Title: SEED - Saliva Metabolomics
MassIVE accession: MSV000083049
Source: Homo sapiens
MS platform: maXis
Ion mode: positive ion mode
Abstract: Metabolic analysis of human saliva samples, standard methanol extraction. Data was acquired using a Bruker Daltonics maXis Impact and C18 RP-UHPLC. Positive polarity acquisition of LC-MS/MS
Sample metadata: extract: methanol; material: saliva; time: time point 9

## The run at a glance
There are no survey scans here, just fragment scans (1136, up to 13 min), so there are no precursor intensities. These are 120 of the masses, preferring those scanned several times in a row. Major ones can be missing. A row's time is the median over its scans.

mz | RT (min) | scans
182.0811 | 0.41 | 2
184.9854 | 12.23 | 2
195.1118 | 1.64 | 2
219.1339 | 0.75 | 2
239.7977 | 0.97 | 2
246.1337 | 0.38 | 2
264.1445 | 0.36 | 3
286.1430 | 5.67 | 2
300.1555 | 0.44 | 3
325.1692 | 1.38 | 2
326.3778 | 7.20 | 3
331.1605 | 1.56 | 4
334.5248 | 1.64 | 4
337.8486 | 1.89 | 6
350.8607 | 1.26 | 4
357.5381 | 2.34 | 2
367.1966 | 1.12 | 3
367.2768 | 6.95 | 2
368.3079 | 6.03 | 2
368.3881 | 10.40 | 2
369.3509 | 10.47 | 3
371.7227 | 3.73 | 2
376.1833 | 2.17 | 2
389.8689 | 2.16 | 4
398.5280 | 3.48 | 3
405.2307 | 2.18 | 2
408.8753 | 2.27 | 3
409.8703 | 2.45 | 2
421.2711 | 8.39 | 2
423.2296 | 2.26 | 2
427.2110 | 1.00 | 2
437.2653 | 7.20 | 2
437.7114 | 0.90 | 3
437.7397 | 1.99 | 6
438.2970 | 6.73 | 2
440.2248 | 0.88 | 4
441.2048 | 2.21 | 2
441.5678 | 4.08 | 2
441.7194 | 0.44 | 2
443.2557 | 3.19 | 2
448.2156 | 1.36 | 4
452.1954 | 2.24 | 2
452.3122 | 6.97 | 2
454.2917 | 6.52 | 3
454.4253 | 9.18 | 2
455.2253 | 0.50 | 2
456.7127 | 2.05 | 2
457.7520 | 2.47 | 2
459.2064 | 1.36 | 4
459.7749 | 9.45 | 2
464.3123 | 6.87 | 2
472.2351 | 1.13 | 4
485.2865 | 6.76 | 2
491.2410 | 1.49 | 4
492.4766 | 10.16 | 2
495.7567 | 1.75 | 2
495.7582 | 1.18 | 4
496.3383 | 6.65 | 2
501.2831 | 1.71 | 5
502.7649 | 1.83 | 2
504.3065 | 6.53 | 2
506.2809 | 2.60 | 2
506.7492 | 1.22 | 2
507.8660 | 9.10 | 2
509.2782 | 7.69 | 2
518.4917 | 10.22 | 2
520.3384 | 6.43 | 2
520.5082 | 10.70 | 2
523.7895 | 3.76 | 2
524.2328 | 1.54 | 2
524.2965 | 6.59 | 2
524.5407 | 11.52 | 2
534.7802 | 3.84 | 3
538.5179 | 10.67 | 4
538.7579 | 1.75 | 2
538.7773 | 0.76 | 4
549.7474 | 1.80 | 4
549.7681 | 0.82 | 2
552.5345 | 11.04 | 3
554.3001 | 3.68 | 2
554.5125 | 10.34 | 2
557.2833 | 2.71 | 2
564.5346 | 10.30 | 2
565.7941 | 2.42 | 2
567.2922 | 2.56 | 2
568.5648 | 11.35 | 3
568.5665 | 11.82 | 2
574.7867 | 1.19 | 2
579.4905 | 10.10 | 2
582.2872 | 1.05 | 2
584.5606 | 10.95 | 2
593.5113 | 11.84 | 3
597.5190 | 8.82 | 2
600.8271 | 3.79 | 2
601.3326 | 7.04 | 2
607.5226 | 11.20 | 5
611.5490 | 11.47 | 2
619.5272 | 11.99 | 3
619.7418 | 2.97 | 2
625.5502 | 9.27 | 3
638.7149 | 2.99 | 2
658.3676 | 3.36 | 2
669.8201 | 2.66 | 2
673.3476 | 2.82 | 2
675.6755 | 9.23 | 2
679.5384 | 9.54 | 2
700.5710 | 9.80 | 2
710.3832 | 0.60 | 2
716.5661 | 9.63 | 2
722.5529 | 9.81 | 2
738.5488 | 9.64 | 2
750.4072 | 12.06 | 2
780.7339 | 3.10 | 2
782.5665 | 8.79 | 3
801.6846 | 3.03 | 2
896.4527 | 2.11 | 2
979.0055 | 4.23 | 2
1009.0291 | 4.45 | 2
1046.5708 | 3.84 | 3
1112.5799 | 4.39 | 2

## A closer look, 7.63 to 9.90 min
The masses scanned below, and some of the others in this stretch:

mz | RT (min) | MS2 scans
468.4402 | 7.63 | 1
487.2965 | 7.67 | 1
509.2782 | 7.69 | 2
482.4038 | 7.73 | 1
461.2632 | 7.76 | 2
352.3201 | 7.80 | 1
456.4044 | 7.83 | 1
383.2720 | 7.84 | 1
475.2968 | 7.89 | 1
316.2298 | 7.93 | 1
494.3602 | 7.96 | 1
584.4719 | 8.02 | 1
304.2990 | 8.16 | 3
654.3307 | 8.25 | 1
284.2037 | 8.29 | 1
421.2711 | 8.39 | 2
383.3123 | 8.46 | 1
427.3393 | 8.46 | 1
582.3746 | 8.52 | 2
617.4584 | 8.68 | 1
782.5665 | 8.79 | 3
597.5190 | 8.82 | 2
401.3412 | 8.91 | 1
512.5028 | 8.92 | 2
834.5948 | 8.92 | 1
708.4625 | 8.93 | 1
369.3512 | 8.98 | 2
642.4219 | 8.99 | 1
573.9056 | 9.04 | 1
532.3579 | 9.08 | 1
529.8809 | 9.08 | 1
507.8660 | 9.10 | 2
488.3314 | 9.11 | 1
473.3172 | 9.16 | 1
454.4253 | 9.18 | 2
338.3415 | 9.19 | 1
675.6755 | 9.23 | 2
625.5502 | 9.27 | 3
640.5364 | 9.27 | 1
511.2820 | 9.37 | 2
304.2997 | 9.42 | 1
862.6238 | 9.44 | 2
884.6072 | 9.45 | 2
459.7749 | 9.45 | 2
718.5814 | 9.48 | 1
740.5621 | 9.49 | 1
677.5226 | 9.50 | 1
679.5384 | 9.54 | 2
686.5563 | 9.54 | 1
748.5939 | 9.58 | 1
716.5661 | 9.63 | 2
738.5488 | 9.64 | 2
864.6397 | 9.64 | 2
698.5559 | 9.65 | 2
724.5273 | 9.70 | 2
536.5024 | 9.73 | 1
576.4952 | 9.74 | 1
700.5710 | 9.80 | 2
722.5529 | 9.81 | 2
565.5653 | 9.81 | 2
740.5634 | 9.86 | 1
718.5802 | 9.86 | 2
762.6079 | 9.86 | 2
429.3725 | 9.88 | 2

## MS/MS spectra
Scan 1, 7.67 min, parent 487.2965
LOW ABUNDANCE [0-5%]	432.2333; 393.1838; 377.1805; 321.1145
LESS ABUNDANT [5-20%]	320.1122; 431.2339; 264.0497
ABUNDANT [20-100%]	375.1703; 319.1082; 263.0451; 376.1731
Tentatively CC(C)(C)c1cc2c(c(C(C)(C)C)c1)OP(=O)(O)Oc1c(cc(C(C)(C)C)cc1C(C)(C)C)C2 (C29H43O4P, [M+H]+).
Peaks:
263.0451 C13H12O4P+
319.1082 C17H20O4P+ loss of C12H24
375.1703 C21H28O4P+ loss of C8H16
431.2339 C25H36O4P+ loss of C4H8
Candidates for C29H43O4P [M+H]+, with the chance of each:
CC(C)(C)c1cc2c(c(C(C)(C)C)c1)OP(=O)(O)Oc1c(cc(C(C)(C)C)cc1C(C)(C)C)C2: 52%
CC(C)(C)c1ccc2c(C(C)(C)C)c1Cc1c(C(C)(C)C)ccc(c1C(C)(C)C)OP(=O)(O)O2: 4%
COP1(=O)Oc2c(cc(C(C)(C)C)cc2C(C)(C)C)-c2cc(C(C)(C)C)cc(C(C)(C)C)c2O1: 4%
CC(C)(C)c1cc2c(c(C(C)(C)C)c1)Cc1c(cc(C(C)(C)C)cc1C(C)(C)C)OP(=O)(O)O2: 4%
something else: 36%

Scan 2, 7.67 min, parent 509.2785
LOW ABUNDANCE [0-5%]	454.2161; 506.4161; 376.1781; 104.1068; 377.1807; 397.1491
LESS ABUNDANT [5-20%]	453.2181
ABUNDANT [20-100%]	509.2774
Comes out with scan 1, and together they fit one molecule, C29H43O4P, as [M+H]+ there and [M+Na]+ here. The ion is then C29H43NaO4P+.

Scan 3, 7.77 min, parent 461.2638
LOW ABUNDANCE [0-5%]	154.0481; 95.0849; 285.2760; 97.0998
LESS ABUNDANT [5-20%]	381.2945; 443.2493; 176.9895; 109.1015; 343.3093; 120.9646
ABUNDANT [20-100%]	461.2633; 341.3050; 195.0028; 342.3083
Ion formula C21H43NaO7P+; adduct and structure open.

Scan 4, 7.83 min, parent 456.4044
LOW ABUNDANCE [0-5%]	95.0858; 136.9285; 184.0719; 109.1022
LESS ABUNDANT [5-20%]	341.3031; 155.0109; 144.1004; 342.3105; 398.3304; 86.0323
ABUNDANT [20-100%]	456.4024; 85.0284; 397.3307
Level 3: CAR 20:0 | C27H53NO4 | [M+H]+. The spectrum gives chain length, not branching or attachment site.
Peaks:
85.0284 C4H5O2+
95.0858 C7H11+
341.3031 C21H41O3+ loss of C6H13NO
397.3307 C24H45O4+ loss of C3H9N
456.4024 C27H54NO4+ precursor

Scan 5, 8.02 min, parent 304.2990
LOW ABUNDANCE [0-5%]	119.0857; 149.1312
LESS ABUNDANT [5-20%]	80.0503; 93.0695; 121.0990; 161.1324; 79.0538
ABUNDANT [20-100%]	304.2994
Ion formula probably C21H38N+.
Peaks:
79.0538 C6H7+
93.0695 C7H9+
119.0857 C9H11+ loss of C12H27N
149.1312 C11H17+ loss of C10H21N
161.1324 C12H17+ loss of C9H21N
304.2994 C21H38N+ precursor

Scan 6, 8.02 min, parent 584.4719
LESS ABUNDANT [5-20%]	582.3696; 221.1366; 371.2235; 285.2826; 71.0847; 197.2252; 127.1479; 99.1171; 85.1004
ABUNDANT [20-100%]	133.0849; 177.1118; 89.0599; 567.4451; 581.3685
[M+NH4]+ of C30H62O9; a weak lead is CCCCCCCCCCCCCCOCCOCCOCCOCCOCCOCCOCCOCCO or something close to it. Class: Organooxygen compounds.
Peaks:
71.0847 C5H11+
85.1004 C6H13+
89.0599 C4H9O2+
99.1171 C7H15+
127.1479 C9H19+
133.0849 C6H13O3+
177.1118 C8H17O4+
197.2252 C14H29+
221.1366 C10H21O5+
567.4451 C30H63O9+ loss of NH3

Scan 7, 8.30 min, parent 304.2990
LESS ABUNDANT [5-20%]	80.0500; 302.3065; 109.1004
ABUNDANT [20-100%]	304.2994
[M]+ of C21H38N; probably Cetylpyridinium, CCCCCCCCCCCCCCCC[n+]1ccccc1 or a near isomer.
Peaks:
80.0500 C5H6N+
109.1004 C8H13+ loss of C13H25N
304.2994 C21H38N+ precursor
Candidates for C21H38N [M]+, with the chance of each:
Cetylpyridinium, CCCCCCCCCCCCCCCC[n+]1ccccc1: 44%
1-[(4S)-4-methylpentadecyl]pyridin-1-ium, CCCCCCCCCCCC(C)CCC[n+]1ccccc1: 4%
something else: 52%

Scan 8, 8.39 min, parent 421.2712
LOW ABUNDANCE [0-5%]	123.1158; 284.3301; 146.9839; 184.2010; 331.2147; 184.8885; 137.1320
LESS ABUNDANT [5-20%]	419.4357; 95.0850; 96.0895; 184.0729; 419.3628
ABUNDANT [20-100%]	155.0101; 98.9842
C21H42O6P+; most likely C21H41O6P as [M+H]+. No structure assigned.
Peaks:
95.0850 C7H11+
98.9842 H4O4P+
123.1158 C9H15+
155.0101 C3H8O5P+

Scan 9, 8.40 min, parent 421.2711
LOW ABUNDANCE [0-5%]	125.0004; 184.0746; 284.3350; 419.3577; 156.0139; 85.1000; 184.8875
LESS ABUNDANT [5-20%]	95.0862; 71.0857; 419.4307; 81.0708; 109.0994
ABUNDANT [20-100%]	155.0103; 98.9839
C21H42O6P+; most likely C21H41O6P as [M+H]+. No structure assigned.
Peaks:
71.0857 C5H11+
95.0862 C7H11+
98.9839 H4O4P+
125.0004 C2H6O4P+
155.0103 C3H8O5P+

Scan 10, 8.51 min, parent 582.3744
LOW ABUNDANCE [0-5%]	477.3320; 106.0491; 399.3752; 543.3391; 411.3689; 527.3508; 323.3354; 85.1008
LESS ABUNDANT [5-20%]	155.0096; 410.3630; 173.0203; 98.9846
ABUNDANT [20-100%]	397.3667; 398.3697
A weak lead: LPS 22:0, C28H56NO9P, [M+H]+.
Peaks:
98.9846 H4O4P+
106.0491 C3H8NO3+
155.0096 C3H8O5P+
173.0203 C3H10O6P+
397.3667 C25H49O3+ loss of C3H8NO6P
410.3630 C25H48NO3+ loss of C3H9O6P
477.3320 C25H50O6P+ loss of C3H7NO3

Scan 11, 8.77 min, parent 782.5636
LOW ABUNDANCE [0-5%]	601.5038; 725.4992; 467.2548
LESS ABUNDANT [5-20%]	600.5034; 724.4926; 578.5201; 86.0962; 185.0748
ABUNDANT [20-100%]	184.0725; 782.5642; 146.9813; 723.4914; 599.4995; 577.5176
Ion formula C42H82NNaO8P+; adduct and structure open.
Peaks:
86.0962 C5H12N+
146.9813 C2H5NaO4P+
723.4914 C39H73NaO8P+ loss of C3H9N
782.5642 C42H82NNaO8P+ precursor

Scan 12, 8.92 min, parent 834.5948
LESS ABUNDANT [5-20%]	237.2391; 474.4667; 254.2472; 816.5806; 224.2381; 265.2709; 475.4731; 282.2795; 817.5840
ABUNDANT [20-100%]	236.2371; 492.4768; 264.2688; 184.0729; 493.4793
C44H84NO13+; most likely C44H83NO13 as [M+H]+. No structure assigned.
Peaks:
236.2371 C16H30N+
254.2472 C16H32NO+
264.2688 C18H34N+
282.2795 C18H36NO+
474.4667 C32H60NO+
492.4768 C32H62NO2+
816.5806 C44H82NO12+ loss of H2O

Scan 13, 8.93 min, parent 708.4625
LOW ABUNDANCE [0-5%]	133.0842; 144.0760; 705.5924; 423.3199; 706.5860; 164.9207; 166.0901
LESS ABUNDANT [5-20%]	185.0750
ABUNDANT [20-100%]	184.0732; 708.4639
Precursor ion composition C39H67NO8P+; no structure assigned.
Peaks:
184.0732 C5H15NO4P+
708.4639 C39H67NO8P+ precursor

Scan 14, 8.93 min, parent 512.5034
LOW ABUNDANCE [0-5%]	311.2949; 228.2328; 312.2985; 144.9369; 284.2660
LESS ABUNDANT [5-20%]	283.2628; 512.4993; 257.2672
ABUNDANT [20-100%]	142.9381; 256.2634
Ion formula C32H66NO3+; adduct and structure open. A better scan would help confirm this. Some main peaks are unassigned, so the spectrum may be mixed.

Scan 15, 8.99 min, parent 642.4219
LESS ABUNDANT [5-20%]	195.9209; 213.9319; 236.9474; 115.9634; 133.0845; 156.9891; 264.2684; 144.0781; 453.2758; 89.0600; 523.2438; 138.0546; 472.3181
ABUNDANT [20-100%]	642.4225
Low-mass fragments fit 89.0600 C4H9O2+. Possible markers: 89.0600 (polyethylene glycol unit).

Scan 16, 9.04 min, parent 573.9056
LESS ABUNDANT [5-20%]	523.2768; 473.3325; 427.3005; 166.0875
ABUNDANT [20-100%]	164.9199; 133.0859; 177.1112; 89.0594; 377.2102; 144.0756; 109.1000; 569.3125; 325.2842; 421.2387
Low-mass fragments fit 144.0756 C5H10N3O2+, 133.0859 C6H13O3+, 109.1000 C8H13+, 89.0594 C4H9O2+. Possible markers: 133.0859 (polyethylene glycol unit), 89.0594 (polyethylene glycol unit).

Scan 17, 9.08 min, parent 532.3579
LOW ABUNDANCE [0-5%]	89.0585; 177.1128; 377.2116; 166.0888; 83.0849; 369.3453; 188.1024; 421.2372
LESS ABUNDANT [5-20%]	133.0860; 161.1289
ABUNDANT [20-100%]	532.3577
Low-mass fragments fit 133.0860 C6H13O3+, 83.0849 C6H11+. Possible markers: 133.0860 (polyethylene glycol unit).

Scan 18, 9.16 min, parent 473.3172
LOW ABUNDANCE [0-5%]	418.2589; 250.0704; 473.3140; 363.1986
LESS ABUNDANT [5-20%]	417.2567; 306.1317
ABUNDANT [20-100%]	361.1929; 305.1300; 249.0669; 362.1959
C29H46O3P+; most likely C29H45O3P as [M+H]+. No structure assigned.
Peaks:
249.0669 C13H14O3P+
305.1300 C17H22O3P+ loss of C12H24
361.1929 C21H30O3P+ loss of C8H16
473.3140 C29H46O3P+ precursor
Candidates for C29H45O3P [M+H]+, with the chance of each:
CC(C)(C)c1ccc(OP(C)(=O)Oc2ccc(C(C)(C)C)cc2C(C)(C)C)c(C(C)(C)C)c1: 25%
bis(2,4-ditert-butylphenyl) methyl phosphite, COP(Oc1ccc(C(C)(C)C)cc1C(C)(C)C)Oc1ccc(C(C)(C)C)cc1C(C)(C)C: 14%
Cc1cc(C(C)(C)C)c(OP(O)Oc2ccc(C(C)(C)C)cc2C(C)(C)C)c(C(C)(C)C)c1: 11%
something else: 50%

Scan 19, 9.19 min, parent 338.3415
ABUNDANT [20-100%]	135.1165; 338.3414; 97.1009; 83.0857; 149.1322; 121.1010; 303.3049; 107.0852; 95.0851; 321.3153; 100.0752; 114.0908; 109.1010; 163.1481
Ion formula C22H44NO+; adduct and structure open.
Peaks:
83.0857 C6H11+
95.0851 C7H11+
97.1009 C7H13+
100.0752 C5H10NO+
107.0852 C8H11+
109.1010 C8H13+
114.0908 C6H12NO+
121.1010 C9H13+
135.1165 C10H15+
149.1322 C11H17+
163.1481 C12H19+
303.3049 C22H39+ loss of H2O + NH3
321.3153 C22H41O+ loss of NH3
338.3414 C22H44NO+ precursor

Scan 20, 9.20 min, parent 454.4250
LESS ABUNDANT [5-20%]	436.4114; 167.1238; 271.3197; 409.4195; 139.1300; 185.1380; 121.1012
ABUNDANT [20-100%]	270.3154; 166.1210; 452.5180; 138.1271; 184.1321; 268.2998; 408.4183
[M+H]+ of C28H55NO3; a weak lead is 10-(octadecylamino)-10-oxodecanoic acid, CCCCCCCCCCCCCCCCCCNC(=O)CCCCCCCCC(=O)O or something close to it.
Peaks:
121.1012 C9H13+
138.1271 C9H16N+
184.1321 C10H18NO2+
268.2998 C18H38N+ loss of C10H18O3
270.3154 C18H40N+ loss of C10H16O3
408.4183 C27H54NO+ loss of CH2O2
436.4114 C28H54NO2+ loss of H2O

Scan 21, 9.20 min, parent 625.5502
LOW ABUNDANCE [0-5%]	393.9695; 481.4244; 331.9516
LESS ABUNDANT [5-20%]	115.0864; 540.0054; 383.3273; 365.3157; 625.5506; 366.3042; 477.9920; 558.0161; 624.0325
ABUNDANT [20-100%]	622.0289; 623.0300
Ion formula C37H73N2O5+; adduct and structure open. Some main peaks are unassigned, so the spectrum may be mixed.

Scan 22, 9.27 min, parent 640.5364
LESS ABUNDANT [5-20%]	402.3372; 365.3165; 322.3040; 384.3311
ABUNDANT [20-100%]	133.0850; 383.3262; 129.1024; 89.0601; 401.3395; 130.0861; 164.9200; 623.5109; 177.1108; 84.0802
Ion formula probably C34H74NO9+.

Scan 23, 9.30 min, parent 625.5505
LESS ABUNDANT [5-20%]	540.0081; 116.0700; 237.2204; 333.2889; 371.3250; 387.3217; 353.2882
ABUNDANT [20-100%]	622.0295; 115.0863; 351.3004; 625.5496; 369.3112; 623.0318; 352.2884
Ion formula C37H73N2O5+; adduct and structure open. Class: Carboxylic acids and derivatives.
Peaks:
115.0863 C5H11N2O+
116.0700 C5H10NO2+
237.2204 C16H29O+
333.2889 C21H37N2O+
351.3004 C21H39N2O2+
369.3112 C21H41N2O3+
371.3250 C21H43N2O3+
387.3217 C21H43N2O4+
625.5496 C37H73N2O5+ precursor

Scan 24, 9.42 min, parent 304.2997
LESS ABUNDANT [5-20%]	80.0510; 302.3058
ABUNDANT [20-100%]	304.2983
Ion formula C21H38N+; adduct and structure open. A better scan would help confirm this.

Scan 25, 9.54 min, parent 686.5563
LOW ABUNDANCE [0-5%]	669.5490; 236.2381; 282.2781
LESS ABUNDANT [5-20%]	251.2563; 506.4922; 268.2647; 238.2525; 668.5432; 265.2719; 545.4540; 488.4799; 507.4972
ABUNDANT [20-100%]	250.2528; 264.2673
hexosylceramide; HexCer 33:1;O2; C39H75NO8; [M+H]+. Only the total of carbons and double bonds is known.
Peaks:
238.2525 C16H32N+
250.2528 C17H32N+
264.2673 C18H34N+
282.2781 C18H36NO+
488.4799 C33H62NO+ loss of C6H14O7
506.4922 C33H64NO2+ loss of C6H12O6
668.5432 C39H74NO7+ loss of H2O

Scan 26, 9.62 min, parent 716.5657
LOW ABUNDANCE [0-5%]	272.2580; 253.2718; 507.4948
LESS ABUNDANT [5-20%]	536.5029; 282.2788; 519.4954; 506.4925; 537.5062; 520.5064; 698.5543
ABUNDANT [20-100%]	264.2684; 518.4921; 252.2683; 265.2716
C40H78NO9+; most likely C40H77NO9 as [M+H]+. No structure assigned.
Peaks:
252.2683 C17H34N+
264.2684 C18H34N+
272.2580 C16H34NO2+
282.2788 C18H36NO+
506.4925 C33H64NO2+
518.4921 C34H64NO2+ loss of C6H14O7
520.5064 C34H66NO2+ loss of C6H12O7
536.5029 C34H66NO3+ loss of C6H12O6
698.5543 C40H76NO8+ loss of H2O

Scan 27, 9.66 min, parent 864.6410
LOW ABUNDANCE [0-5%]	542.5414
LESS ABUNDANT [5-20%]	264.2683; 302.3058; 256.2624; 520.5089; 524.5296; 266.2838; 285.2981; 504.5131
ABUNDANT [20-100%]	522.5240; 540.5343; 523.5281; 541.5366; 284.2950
A weak lead: Hex2Cer 34:0;O2, C46H89NO13, [M+H]+.
Peaks:
256.2624 C16H34NO+
264.2683 C18H34N+
266.2838 C18H36N+
284.2950 C18H38NO+
302.3058 C18H40NO2+
504.5131 C34H66NO+
520.5089 C34H66NO2+
522.5240 C34H68NO2+
540.5343 C34H70NO3+

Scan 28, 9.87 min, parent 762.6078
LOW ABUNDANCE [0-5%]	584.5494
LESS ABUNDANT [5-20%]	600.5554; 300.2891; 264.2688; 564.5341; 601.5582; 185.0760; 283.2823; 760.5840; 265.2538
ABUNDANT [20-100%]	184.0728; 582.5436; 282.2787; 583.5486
Neutral losses: C6H10O5 to 600.5554, C6H12O6 to 582.5436.

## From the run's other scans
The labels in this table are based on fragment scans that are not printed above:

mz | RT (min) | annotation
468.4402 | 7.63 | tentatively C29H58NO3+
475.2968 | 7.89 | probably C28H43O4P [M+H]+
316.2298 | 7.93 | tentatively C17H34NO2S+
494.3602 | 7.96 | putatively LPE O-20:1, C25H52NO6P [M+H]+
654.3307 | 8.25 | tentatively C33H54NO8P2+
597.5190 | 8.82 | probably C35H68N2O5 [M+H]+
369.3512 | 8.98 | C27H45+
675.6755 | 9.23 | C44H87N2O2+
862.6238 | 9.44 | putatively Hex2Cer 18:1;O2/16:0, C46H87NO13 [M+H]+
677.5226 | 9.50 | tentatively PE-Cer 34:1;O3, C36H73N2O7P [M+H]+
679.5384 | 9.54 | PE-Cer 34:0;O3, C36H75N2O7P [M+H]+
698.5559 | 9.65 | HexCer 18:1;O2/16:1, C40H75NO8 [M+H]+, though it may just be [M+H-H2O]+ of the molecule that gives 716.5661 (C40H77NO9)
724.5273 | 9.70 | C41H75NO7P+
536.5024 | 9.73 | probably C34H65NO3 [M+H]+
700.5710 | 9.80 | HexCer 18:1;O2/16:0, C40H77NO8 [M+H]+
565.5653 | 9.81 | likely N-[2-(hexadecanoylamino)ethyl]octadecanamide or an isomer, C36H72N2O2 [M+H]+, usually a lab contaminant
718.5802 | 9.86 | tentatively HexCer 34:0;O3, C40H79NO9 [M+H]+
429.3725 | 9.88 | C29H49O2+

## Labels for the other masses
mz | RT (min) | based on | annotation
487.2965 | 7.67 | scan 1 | tentatively CC(C)(C)c1cc2c(c(C(C)(C)C)c1)OP(=O)(O)Oc1c(cc(C(C)(C)C)cc1C(C)(C)C)C2, C29H43O4P [M+H]+, usually a lab contaminant
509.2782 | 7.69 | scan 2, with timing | probably [M+Na]+ of the molecule that gives 487.2965 (C29H43O4P), usually a lab contaminant
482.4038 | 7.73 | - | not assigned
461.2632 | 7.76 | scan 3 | probably C21H43NaO7P+
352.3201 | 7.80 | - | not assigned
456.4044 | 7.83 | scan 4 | CAR 20:0, C27H53NO4 [M+H]+
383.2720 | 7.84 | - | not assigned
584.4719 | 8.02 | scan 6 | tentatively CCCCCCCCCCCCCCOCCOCCOCCOCCOCCOCCOCCOCCO or an isomer, C30H62O9 [M+NH4]+, usually a lab contaminant
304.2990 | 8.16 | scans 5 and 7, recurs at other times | likely Cetylpyridinium or an isomer, C21H38N [M]+, usually a lab contaminant (perhaps background, or a peak's tail)
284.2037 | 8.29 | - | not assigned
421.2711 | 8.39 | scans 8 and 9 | probably C21H41O6P [M+H]+
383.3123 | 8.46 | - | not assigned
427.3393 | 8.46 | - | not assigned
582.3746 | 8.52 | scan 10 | tentatively LPS 22:0, C28H56NO9P [M+H]+
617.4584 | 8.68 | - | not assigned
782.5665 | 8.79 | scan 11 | C42H82NNaO8P+
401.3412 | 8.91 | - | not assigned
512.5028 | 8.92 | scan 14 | probably C32H66NO3+ (the spectrum may be mixed)
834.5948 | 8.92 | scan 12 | probably C44H83NO13 [M+H]+
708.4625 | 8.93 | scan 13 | C39H67NO8P+
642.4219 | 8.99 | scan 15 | not assigned
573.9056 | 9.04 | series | likely an ethoxylated polymer, one of a series 44.026 Da apart in neutral mass
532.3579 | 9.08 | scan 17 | not assigned
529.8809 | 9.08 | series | likely an ethoxylated polymer, one of a series 44.026 Da apart in neutral mass
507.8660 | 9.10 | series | likely an ethoxylated polymer, one of a series 44.026 Da apart in neutral mass
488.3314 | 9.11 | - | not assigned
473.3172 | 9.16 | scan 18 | probably C29H45O3P [M+H]+
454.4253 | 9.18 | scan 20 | tentatively 10-(octadecylamino)-10-oxodecanoic acid or an isomer, C28H55NO3 [M+H]+, usually a lab contaminant
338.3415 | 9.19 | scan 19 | C22H44NO+
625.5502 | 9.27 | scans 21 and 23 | probably C37H73N2O5+ (the spectrum may be mixed)
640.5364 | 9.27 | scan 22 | tentatively C34H74NO9+
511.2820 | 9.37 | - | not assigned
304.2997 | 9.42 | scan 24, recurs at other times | probably C21H38N+ (perhaps background, or a peak's tail)
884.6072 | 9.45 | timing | probably [M+Na]+ of the molecule that gives 862.6238 (putatively Hex2Cer 18:1;O2/16:0)
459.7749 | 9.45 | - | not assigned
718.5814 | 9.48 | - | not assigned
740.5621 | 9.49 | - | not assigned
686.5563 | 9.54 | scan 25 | HexCer 33:1;O2, C39H75NO8 [M+H]+
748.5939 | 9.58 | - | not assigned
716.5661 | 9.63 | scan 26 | probably C40H77NO9 [M+H]+
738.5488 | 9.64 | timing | probably [M+Na]+ of the molecule that gives 716.5661 (C40H77NO9)
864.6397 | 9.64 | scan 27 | tentatively Hex2Cer 34:0;O2, C46H89NO13 [M+H]+
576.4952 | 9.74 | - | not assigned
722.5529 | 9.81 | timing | probably [M+Na]+ of the molecule that gives 700.5710 (HexCer 18:1;O2/16:0)
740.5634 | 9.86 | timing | probably [M+Na]+ of the molecule that gives 718.5802 (tentatively HexCer 34:0;O3)
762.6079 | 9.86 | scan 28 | not assigned

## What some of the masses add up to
- At 7.67 min, 2 masses probably come from one molecule, tentatively CC(C)(C)c1cc2c(c(C(C)(C)C)c1)OP(=O)(O)Oc1c(cc(C(C)(C)C)cc1C(C)(C)C)C2 (C29H43O4P), usually a lab contaminant: 487.2965 [M+H]+ and 509.2782 [M+Na]+.
- At 9.44 min, 2 masses probably come from one molecule, putatively Hex2Cer 18:1;O2/16:0 (C46H87NO13): 862.6238 [M+H]+ and 884.6072 [M+Na]+.
- At 9.63 min, 2 masses probably come from one molecule, C40H77NO9: 716.5661 [M+H]+ and 738.5488 [M+Na]+.
- At 9.80 min, 2 masses probably come from one molecule, HexCer 18:1;O2/16:0 (C40H77NO8): 700.5710 [M+H]+ and 722.5529 [M+Na]+.
- At 9.86 min, 2 masses probably come from one molecule, tentatively HexCer 34:0;O3 (C40H79NO9): 718.5802 [M+H]+ and 740.5634 [M+Na]+.